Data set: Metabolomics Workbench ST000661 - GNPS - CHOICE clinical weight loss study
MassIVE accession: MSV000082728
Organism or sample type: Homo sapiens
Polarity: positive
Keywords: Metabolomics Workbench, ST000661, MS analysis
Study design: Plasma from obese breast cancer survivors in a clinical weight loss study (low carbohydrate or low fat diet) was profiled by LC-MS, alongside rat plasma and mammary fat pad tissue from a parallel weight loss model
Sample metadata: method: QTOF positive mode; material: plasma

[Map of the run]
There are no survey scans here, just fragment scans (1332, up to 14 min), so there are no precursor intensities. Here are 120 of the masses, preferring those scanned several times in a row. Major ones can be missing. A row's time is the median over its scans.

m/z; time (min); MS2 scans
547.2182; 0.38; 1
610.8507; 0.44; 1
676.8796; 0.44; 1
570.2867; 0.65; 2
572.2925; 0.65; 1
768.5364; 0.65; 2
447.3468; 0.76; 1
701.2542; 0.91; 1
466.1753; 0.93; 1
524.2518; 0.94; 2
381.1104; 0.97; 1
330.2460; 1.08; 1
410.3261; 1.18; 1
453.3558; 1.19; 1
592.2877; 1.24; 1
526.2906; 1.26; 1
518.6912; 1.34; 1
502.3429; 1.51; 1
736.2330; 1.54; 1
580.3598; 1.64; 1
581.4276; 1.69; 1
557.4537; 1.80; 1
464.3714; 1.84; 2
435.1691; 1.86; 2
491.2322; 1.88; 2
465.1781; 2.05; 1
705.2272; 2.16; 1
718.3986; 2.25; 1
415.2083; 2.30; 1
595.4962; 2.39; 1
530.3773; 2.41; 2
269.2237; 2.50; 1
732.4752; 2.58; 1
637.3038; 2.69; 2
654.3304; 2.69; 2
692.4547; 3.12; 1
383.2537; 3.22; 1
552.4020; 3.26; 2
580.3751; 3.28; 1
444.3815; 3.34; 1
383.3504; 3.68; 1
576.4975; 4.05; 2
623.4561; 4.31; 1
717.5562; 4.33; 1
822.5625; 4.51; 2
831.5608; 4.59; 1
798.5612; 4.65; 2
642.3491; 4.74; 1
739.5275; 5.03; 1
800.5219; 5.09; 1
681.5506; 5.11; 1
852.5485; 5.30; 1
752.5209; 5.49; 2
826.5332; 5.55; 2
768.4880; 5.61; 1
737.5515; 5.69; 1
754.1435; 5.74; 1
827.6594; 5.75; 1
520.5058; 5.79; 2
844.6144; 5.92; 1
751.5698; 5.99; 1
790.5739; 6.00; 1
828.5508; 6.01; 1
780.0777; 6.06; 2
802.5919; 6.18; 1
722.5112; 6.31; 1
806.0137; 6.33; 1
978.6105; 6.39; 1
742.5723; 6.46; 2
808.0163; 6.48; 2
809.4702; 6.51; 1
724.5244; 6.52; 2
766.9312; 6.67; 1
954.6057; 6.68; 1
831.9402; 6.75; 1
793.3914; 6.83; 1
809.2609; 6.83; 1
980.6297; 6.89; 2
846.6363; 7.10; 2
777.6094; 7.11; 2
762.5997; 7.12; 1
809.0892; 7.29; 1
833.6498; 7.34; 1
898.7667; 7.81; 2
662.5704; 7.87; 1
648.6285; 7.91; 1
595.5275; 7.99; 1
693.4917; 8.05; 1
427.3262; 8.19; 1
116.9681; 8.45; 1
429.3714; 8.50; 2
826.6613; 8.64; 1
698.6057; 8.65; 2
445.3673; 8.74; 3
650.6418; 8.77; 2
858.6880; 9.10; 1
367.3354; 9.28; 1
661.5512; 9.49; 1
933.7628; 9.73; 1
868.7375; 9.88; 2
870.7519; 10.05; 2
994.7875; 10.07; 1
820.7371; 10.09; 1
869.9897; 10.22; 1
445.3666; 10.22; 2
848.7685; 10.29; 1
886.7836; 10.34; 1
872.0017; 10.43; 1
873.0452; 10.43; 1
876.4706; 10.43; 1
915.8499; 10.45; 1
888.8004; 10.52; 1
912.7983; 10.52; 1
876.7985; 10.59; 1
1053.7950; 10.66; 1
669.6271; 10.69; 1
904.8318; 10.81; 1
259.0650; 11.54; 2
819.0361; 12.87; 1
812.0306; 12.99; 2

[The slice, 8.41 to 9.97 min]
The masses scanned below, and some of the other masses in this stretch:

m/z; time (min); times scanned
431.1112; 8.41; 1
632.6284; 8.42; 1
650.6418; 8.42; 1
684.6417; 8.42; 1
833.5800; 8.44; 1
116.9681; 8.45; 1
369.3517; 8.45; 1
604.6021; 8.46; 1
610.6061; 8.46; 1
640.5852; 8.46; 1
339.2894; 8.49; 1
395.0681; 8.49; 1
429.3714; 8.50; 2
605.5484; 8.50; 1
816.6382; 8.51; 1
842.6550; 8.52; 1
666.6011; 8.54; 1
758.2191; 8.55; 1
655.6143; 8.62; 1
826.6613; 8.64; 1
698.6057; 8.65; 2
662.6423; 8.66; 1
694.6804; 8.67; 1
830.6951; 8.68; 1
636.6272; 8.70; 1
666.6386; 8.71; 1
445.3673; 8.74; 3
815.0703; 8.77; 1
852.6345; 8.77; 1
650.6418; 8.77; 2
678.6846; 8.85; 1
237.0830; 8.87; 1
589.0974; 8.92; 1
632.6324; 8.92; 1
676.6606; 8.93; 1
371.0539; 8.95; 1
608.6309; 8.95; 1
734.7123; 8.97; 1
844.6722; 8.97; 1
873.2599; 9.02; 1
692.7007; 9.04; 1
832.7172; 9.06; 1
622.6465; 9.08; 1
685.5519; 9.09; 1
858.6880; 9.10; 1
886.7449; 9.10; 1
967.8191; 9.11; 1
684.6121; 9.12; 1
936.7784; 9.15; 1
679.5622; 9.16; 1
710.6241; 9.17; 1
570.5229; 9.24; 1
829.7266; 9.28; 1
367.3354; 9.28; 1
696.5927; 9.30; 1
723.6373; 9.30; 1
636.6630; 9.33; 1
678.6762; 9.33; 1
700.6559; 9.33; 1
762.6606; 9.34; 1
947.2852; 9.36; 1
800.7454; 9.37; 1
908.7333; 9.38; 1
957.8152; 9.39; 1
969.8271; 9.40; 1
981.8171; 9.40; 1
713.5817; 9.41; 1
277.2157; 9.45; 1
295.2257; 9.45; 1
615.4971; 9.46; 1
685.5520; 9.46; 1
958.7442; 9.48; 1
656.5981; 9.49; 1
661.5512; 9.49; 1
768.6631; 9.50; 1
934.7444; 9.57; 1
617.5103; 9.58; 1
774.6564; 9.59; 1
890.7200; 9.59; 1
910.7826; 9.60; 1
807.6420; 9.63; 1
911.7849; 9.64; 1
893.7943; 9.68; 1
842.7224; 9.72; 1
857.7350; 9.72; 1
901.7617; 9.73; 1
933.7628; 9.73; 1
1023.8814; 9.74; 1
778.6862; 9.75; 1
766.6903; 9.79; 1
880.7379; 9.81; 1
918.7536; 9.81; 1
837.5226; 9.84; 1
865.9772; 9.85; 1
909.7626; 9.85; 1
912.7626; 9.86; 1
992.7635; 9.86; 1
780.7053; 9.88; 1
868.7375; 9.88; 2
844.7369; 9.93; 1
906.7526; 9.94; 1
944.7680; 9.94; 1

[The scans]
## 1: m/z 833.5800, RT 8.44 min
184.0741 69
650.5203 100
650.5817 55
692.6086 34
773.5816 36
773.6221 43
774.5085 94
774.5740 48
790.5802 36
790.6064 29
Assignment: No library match. No formula scored well. Losses from the precursor: HNCO to 790.5802, C3H9N to 774.5085.

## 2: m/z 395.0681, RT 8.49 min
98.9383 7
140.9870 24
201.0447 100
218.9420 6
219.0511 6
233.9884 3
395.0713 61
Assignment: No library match. Formula candidates: C12H19N4O7S2+, score 0.33.

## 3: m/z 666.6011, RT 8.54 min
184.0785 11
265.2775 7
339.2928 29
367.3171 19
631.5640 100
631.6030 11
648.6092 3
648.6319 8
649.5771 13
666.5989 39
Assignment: Ion formula C41H80NO5+; adduct and structure open. Class: Glycerolipids.
Assigned peaks: 339.2928 C24H37N+•; 631.5640 C41H75O4+ (loss of H2O + NH3); 649.5771 C41H77O5+ (loss of NH3); 666.5989 C41H80NO5+ (precursor)

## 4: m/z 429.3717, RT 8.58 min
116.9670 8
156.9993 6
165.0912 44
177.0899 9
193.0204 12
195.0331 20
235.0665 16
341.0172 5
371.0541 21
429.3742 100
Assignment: Ion formula C29H49O2+; adduct and structure open. This scan alone may not settle the call.

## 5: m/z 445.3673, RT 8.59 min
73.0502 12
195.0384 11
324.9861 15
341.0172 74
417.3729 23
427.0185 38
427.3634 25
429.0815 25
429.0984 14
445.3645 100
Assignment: Reads as siloxane background ion.

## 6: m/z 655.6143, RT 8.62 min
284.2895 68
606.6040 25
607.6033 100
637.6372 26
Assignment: Reads as inorganic or metal-containing ion.

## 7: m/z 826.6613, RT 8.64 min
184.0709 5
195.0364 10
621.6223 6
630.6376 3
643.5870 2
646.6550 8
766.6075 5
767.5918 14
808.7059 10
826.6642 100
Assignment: Likely the lipid PC O-38:0 (C46H94NO7P, [M+Na]+). This ion alone may not settle the call.
Assigned peaks: 766.6075 C43H86NNaO6P+ (loss of C3H8O); 767.5918 C43H85NaO7P+ (loss of C3H9N); 826.6642 C46H94NNaO7P+ (precursor)

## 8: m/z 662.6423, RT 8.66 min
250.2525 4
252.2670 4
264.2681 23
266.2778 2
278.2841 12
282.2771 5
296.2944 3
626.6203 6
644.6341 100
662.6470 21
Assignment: A weak lead: Cer 43:2;O2, C43H83NO3, [M+H]+.
Assigned peaks: 264.2681 C18H34N+; 278.2841 C19H36N+; 644.6341 C43H82NO2+ (loss of H2O); 662.6470 C43H84NO3+ (precursor)

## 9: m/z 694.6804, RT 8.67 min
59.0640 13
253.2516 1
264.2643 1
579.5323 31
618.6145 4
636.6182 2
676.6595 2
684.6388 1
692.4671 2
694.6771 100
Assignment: Reads as inorganic or metal-containing ion.

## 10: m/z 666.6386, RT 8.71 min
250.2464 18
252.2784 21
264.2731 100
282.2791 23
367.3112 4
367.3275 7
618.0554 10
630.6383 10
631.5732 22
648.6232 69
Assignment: Best ion formula, uncertain: C42H84NO4+. This scan alone may not settle the call. Some main peaks are unassigned, so the spectrum may be mixed.

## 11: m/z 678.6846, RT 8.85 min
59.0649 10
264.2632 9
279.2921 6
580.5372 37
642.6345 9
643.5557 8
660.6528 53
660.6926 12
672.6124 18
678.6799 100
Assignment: Reads as inorganic or metal-containing ion.

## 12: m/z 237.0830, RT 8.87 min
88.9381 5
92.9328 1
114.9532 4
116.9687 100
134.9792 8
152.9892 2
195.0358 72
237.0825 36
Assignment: Reads as inorganic or metal-containing ion.

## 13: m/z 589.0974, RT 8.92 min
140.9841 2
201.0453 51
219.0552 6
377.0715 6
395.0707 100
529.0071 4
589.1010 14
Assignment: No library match. Formula candidates: C18H25N2O20+, score 0.09.

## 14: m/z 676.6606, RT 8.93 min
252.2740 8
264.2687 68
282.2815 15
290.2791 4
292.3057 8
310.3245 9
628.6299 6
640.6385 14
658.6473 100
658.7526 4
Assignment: Fragments are those of a ceramide. Mass fits Cer 18:1;O2/26:1, C44H85NO3, as [M+H]+.
Assigned peaks: 264.2687 C18H34N+; 640.6385 C44H82NO+ (loss of 2 H2O); 658.6473 C44H84NO2+ (loss of H2O)

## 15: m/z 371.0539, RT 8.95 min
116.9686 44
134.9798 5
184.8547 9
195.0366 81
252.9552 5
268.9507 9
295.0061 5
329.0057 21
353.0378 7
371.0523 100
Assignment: Reads as metal adduct ion.

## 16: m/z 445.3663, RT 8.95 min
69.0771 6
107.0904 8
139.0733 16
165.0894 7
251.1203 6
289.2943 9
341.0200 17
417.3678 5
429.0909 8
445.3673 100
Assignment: Best ion formula, uncertain: C29H49O3+. This scan alone may not settle the call.

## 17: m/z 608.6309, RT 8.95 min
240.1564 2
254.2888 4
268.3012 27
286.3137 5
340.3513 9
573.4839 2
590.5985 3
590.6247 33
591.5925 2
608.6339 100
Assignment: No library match. Formula candidates: C40H82NO2+, score 0.69. Assuming C40H82NO2+: peaks explained: 590.6247 C40H80NO+, 268.3012 C18H38N+. Losses from the precursor: H2O to 590.6247.

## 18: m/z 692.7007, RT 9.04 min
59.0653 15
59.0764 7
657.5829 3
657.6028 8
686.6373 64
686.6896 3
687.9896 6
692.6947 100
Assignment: Reads as inorganic or metal-containing ion. This scan alone may not settle the call.

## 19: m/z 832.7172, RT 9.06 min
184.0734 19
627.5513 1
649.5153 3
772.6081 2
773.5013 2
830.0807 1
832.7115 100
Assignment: Level 3: PC O-40:0 | C48H98NO7P | [M+H]+.
Assigned peaks: 184.0734 C5H15NO4P+; 649.5153 C36H74O7P+ (loss of C12H25N); 832.7115 C48H99NO7P+ (precursor)

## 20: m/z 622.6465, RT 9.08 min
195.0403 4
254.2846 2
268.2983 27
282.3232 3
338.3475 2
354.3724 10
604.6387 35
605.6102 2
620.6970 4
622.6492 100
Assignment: C41H84NO2+; most likely C41H83NO2 as [M+H]+. No structure assigned. This scan alone may not settle the call.
Assigned peaks: 254.2846 C17H36N+; 354.3724 C23H48NO+; 604.6387 C41H82NO+ (loss of H2O); 622.6492 C41H84NO2+ (precursor)

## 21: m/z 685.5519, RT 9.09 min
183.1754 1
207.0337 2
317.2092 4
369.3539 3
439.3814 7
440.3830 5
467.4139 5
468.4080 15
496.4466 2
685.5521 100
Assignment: Best ion formula, uncertain: C45H74NaO3+. This ion alone may not settle the call.

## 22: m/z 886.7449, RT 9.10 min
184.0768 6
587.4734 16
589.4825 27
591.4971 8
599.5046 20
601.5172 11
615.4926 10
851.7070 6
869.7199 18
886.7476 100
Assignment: Ion formula C55H100NO7+; adduct and structure open. Class: Glycerolipids.
Assigned peaks: 184.0768 C12H10NO+; 589.4825 C37H65O5+; 591.4971 C37H67O5+; 599.5046 C39H67O4+; 601.5172 C39H69O4+; 869.7199 C55H97O7+ (loss of NH3); 886.7476 C55H100NO7+ (precursor)

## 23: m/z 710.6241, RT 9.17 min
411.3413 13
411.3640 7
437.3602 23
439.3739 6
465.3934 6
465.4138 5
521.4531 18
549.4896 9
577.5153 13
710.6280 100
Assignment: Ion formula C43H84NO6+; adduct and structure open. This scan alone may not settle the call.

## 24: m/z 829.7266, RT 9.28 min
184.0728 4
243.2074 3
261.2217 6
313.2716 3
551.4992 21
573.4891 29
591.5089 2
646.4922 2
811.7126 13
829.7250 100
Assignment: Best ion formula, uncertain: C53H97O6+.
Assigned peaks: 261.2217 C18H29O+; 573.4891 C37H65O4+; 829.7250 C53H97O6+ (precursor)

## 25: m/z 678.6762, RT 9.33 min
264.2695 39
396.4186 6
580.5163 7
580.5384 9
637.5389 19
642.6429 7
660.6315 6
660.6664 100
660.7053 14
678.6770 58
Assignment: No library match. Formula candidates: C44H88NO3+, score 0.91. The first would be C44H87NO3 as [M+H]+. Assuming C44H88NO3+: fragment formulas: 660.6664 C44H86NO2+, 396.4186 C26H54NO+, 264.2695 C18H34N+. Losses from the precursor: H2O to 660.6664.

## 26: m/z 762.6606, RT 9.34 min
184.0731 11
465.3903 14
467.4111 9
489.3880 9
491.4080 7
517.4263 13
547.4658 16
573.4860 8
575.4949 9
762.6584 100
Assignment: The ion is best explained as C47H88NO6+.
Assigned peaks: 467.4111 C29H55O4+; 491.4080 C31H55O4+; 517.4263 C33H57O4+; 573.4860 C37H65O4+ (loss of C10H23NO2); 762.6584 C47H88NO6+ (precursor)

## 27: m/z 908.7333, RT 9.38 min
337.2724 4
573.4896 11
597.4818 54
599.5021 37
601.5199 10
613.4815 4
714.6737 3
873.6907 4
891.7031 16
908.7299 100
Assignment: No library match. No formula scored well.

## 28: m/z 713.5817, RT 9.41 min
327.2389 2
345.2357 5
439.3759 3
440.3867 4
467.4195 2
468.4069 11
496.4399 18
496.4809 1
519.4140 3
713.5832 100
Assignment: Best ion formula, uncertain: C47H78NaO3+. This ion alone may not settle the call.

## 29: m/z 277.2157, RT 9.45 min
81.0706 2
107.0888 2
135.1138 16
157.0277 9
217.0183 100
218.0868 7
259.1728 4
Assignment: Best ion formula, uncertain: C18H29O2+. This scan alone may not settle the call. Some main peaks are unassigned, so the spectrum may be mixed.

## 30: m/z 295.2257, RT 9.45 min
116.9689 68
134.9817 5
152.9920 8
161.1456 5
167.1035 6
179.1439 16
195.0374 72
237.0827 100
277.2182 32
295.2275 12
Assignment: Best ion formula, uncertain: C18H31O3+. This ion alone may not settle the call. Some main peaks are unassigned, so the spectrum may be mixed.

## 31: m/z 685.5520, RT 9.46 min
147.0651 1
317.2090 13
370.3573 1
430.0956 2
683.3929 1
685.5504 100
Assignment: C45H74NaO3+; most likely C45H74O3 as [M+Na]+. No structure assigned. Class: Steroids and steroid derivatives. This ion alone may not settle the call.
Assigned peaks: 317.2090 C18H30NaO3+; 685.5504 C45H74NaO3+ (precursor)

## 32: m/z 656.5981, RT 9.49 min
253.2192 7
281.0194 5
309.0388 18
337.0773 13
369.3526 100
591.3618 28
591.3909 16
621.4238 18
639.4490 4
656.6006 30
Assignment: C43H78NO3+; most likely C43H74O3 as [M+NH4]+. No structure assigned. This scan alone may not settle the call.
Assigned peaks: 369.3526 C27H45+; 656.6006 C43H78NO3+ (precursor)

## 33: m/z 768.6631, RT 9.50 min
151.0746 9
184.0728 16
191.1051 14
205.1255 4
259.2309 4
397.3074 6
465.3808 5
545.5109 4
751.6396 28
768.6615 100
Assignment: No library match. No formula scored well. Losses from the precursor: NH3 to 751.6396.

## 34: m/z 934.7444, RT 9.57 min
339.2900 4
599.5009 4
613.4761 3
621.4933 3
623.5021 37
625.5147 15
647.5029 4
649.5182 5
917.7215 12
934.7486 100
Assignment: C59H100NO7+; most likely C59H96O7 as [M+NH4]+. No structure assigned. Class: Glycerolipids.
Assigned peaks: 339.2900 C21H39O3+; 623.5021 C41H67O4+; 647.5029 C43H67O4+; 649.5182 C43H69O4+; 917.7215 C59H97O7+ (loss of NH3); 934.7486 C59H100NO7+ (precursor)

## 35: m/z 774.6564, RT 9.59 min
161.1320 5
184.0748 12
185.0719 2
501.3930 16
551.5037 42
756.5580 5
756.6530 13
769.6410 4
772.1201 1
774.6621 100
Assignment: Ion formula C46H89NNaO6+; adduct and structure open. This ion alone may not settle the call.
Assigned peaks: 161.1320 C12H17+; 501.3930 C30H54NaO4+; 774.6621 C46H89NNaO6+ (precursor)

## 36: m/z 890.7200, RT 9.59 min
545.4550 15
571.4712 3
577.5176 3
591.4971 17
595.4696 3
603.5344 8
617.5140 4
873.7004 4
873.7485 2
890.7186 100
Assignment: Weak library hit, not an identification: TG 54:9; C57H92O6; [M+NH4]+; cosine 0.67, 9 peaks. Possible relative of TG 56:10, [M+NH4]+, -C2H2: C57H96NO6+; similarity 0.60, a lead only. No formula scored well.

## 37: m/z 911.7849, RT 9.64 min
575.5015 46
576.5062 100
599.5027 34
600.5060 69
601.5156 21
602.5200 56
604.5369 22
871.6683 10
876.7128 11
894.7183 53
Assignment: Best ion formula, uncertain: C58H104NO6+. The selected precursor is its M+1 isotope peak.

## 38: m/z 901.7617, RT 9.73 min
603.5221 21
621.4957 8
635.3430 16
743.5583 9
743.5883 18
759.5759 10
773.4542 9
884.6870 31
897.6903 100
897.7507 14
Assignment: Best ion formula, uncertain: C55H101N2O7+. This ion alone may not settle the call.

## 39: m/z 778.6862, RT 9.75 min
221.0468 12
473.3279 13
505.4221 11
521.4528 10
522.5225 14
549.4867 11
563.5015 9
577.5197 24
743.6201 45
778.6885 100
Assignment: Best ion formula, uncertain: C48H92NO6+. This scan alone may not settle the call.

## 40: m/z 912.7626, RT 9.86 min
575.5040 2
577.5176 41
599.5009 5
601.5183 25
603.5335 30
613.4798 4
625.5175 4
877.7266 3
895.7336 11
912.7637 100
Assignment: Best ion formula, uncertain: C57H102NO7+.
Assigned peaks: 575.5040 C37H67O4+; 577.5176 C37H69O4+; 601.5183 C39H69O4+; 603.5335 C39H71O4+; 625.5175 C41H69O4+; 877.7266 C57H97O6+ (loss of H2O + NH3); 912.7637 C57H102NO7+ (precursor)

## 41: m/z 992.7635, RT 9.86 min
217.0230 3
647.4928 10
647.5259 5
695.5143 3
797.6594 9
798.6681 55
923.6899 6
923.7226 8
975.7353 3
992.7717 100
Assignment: Best ion formula, uncertain: C65H102NO6+.
Assigned peaks: 647.4928 C42H65NO4+•; 647.5259 C40H71O6+; 797.6594 C58H85O+ (loss of C7H17NO5); 798.6681 C58H86O+•; 992.7717 C65H102NO6+ (precursor)

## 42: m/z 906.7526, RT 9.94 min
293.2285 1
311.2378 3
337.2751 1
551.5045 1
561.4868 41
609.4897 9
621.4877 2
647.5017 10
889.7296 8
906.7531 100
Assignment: [M+NH4]+ of TG 55:8, C58H96O6 (rule-based lipid annotation).
Assigned peaks: 311.2378 C22H31O+; 561.4868 C36H65O4+; 609.4897 C40H65O4+; 647.5017 C43H67O4+; 889.7296 C58H97O6+ (loss of NH3); 906.7531 C58H100NO6+ (precursor)

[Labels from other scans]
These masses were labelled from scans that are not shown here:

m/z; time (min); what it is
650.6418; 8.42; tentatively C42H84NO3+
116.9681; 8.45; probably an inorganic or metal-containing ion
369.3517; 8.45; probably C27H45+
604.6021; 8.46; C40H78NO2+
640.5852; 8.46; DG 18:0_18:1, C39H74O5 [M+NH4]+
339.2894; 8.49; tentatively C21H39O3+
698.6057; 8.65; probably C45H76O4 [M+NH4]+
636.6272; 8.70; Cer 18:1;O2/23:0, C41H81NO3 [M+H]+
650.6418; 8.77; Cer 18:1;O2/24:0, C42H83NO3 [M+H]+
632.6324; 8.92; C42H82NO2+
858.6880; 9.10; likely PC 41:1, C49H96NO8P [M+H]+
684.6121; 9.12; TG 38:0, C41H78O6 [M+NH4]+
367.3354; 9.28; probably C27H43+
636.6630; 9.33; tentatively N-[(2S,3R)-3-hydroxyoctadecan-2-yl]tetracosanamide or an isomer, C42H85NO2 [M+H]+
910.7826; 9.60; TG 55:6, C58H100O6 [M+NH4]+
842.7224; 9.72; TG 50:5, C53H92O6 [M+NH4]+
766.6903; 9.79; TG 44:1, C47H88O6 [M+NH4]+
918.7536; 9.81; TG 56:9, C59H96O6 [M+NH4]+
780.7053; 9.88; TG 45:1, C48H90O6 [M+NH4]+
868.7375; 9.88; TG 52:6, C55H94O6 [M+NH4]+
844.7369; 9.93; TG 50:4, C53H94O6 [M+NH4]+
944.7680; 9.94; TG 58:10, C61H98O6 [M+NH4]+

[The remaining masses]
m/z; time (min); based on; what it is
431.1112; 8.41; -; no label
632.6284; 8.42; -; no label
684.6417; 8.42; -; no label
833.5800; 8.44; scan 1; no label
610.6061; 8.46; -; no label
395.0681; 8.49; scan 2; no label
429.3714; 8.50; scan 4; probably C29H49O2+
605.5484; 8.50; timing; probably [M+H-H2O]+ of the molecule that gives 640.5852 (DG 18:0_18:1)
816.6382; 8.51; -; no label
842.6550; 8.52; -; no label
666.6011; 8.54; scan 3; C41H80NO5+
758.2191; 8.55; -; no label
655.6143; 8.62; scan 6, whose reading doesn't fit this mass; no label
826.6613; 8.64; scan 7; likely PC O-38:0, C46H94NO7P [M+Na]+
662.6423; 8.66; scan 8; tentatively Cer 43:2;O2, C43H83NO3 [M+H]+
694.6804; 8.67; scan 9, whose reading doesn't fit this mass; no label
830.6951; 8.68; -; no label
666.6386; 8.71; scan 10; tentatively C42H84NO4+ (the spectrum may be mixed)
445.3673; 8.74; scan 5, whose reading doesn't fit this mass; no label
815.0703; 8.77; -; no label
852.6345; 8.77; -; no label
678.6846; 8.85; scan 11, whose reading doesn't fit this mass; no label
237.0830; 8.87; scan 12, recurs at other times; probably an inorganic or metal-containing ion (perhaps background, or a peak's tail)
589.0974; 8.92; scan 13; no label
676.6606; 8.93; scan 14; Cer 18:1;O2/26:1, C44H85NO3 [M+H]+
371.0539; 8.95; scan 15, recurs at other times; probably a metal adduct ion (perhaps background, or a peak's tail)
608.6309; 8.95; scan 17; no label
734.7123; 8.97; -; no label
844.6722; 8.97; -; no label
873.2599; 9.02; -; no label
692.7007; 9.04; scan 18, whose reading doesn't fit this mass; no label
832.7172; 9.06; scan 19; PC O-40:0, C48H98NO7P [M+H]+
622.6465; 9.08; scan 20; probably C41H83NO2 [M+H]+
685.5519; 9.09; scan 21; tentatively C45H74NaO3+
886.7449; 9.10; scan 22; C55H100NO7+
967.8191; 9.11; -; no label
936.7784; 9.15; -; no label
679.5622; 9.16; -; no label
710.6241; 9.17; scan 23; probably C43H84NO6+
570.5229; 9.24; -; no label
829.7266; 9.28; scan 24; tentatively C53H97O6+
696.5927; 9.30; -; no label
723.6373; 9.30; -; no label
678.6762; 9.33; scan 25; no label
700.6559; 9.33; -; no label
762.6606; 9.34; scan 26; C47H88NO6+
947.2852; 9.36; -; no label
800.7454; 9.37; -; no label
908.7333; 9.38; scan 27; no label
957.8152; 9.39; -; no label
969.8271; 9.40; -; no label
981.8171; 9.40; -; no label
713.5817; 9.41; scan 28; tentatively C47H78NaO3+
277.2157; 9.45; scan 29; tentatively C18H29O2+ (the spectrum may be mixed)
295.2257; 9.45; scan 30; tentatively C18H31O3+ (the spectrum may be mixed)
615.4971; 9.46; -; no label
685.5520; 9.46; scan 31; probably C45H74O3 [M+Na]+
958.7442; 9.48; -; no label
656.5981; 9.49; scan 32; probably C43H74O3 [M+NH4]+
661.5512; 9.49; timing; probably [M+Na]+ of the molecule that gives 656.5981 (C43H74O3)
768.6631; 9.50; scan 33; no label
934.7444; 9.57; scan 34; probably C59H96O7 [M+NH4]+
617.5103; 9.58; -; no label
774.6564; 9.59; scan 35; probably C46H89NNaO6+
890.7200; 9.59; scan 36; no label
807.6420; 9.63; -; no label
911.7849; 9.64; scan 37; perhaps an isotope peak of C58H104NO6+
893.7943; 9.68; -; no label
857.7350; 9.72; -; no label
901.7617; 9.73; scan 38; tentatively C55H101N2O7+
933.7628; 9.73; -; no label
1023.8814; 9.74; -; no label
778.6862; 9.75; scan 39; tentatively C48H92NO6+
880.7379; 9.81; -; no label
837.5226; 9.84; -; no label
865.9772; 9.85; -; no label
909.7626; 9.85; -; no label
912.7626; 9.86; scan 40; tentatively C57H102NO7+
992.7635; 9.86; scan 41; tentatively C65H102NO6+
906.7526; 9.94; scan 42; TG 55:8, C58H96O6 [M+NH4]+

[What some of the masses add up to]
- At 8.46 min, 2 masses probably come from one molecule, DG 18:0_18:1 (C39H74O5): 640.5852 [M+NH4]+ and 605.5484 [M+H-H2O]+.
- At 9.49 min, 2 masses probably come from one molecule, C43H74O3: 656.5981 [M+NH4]+ and 661.5512 [M+Na]+.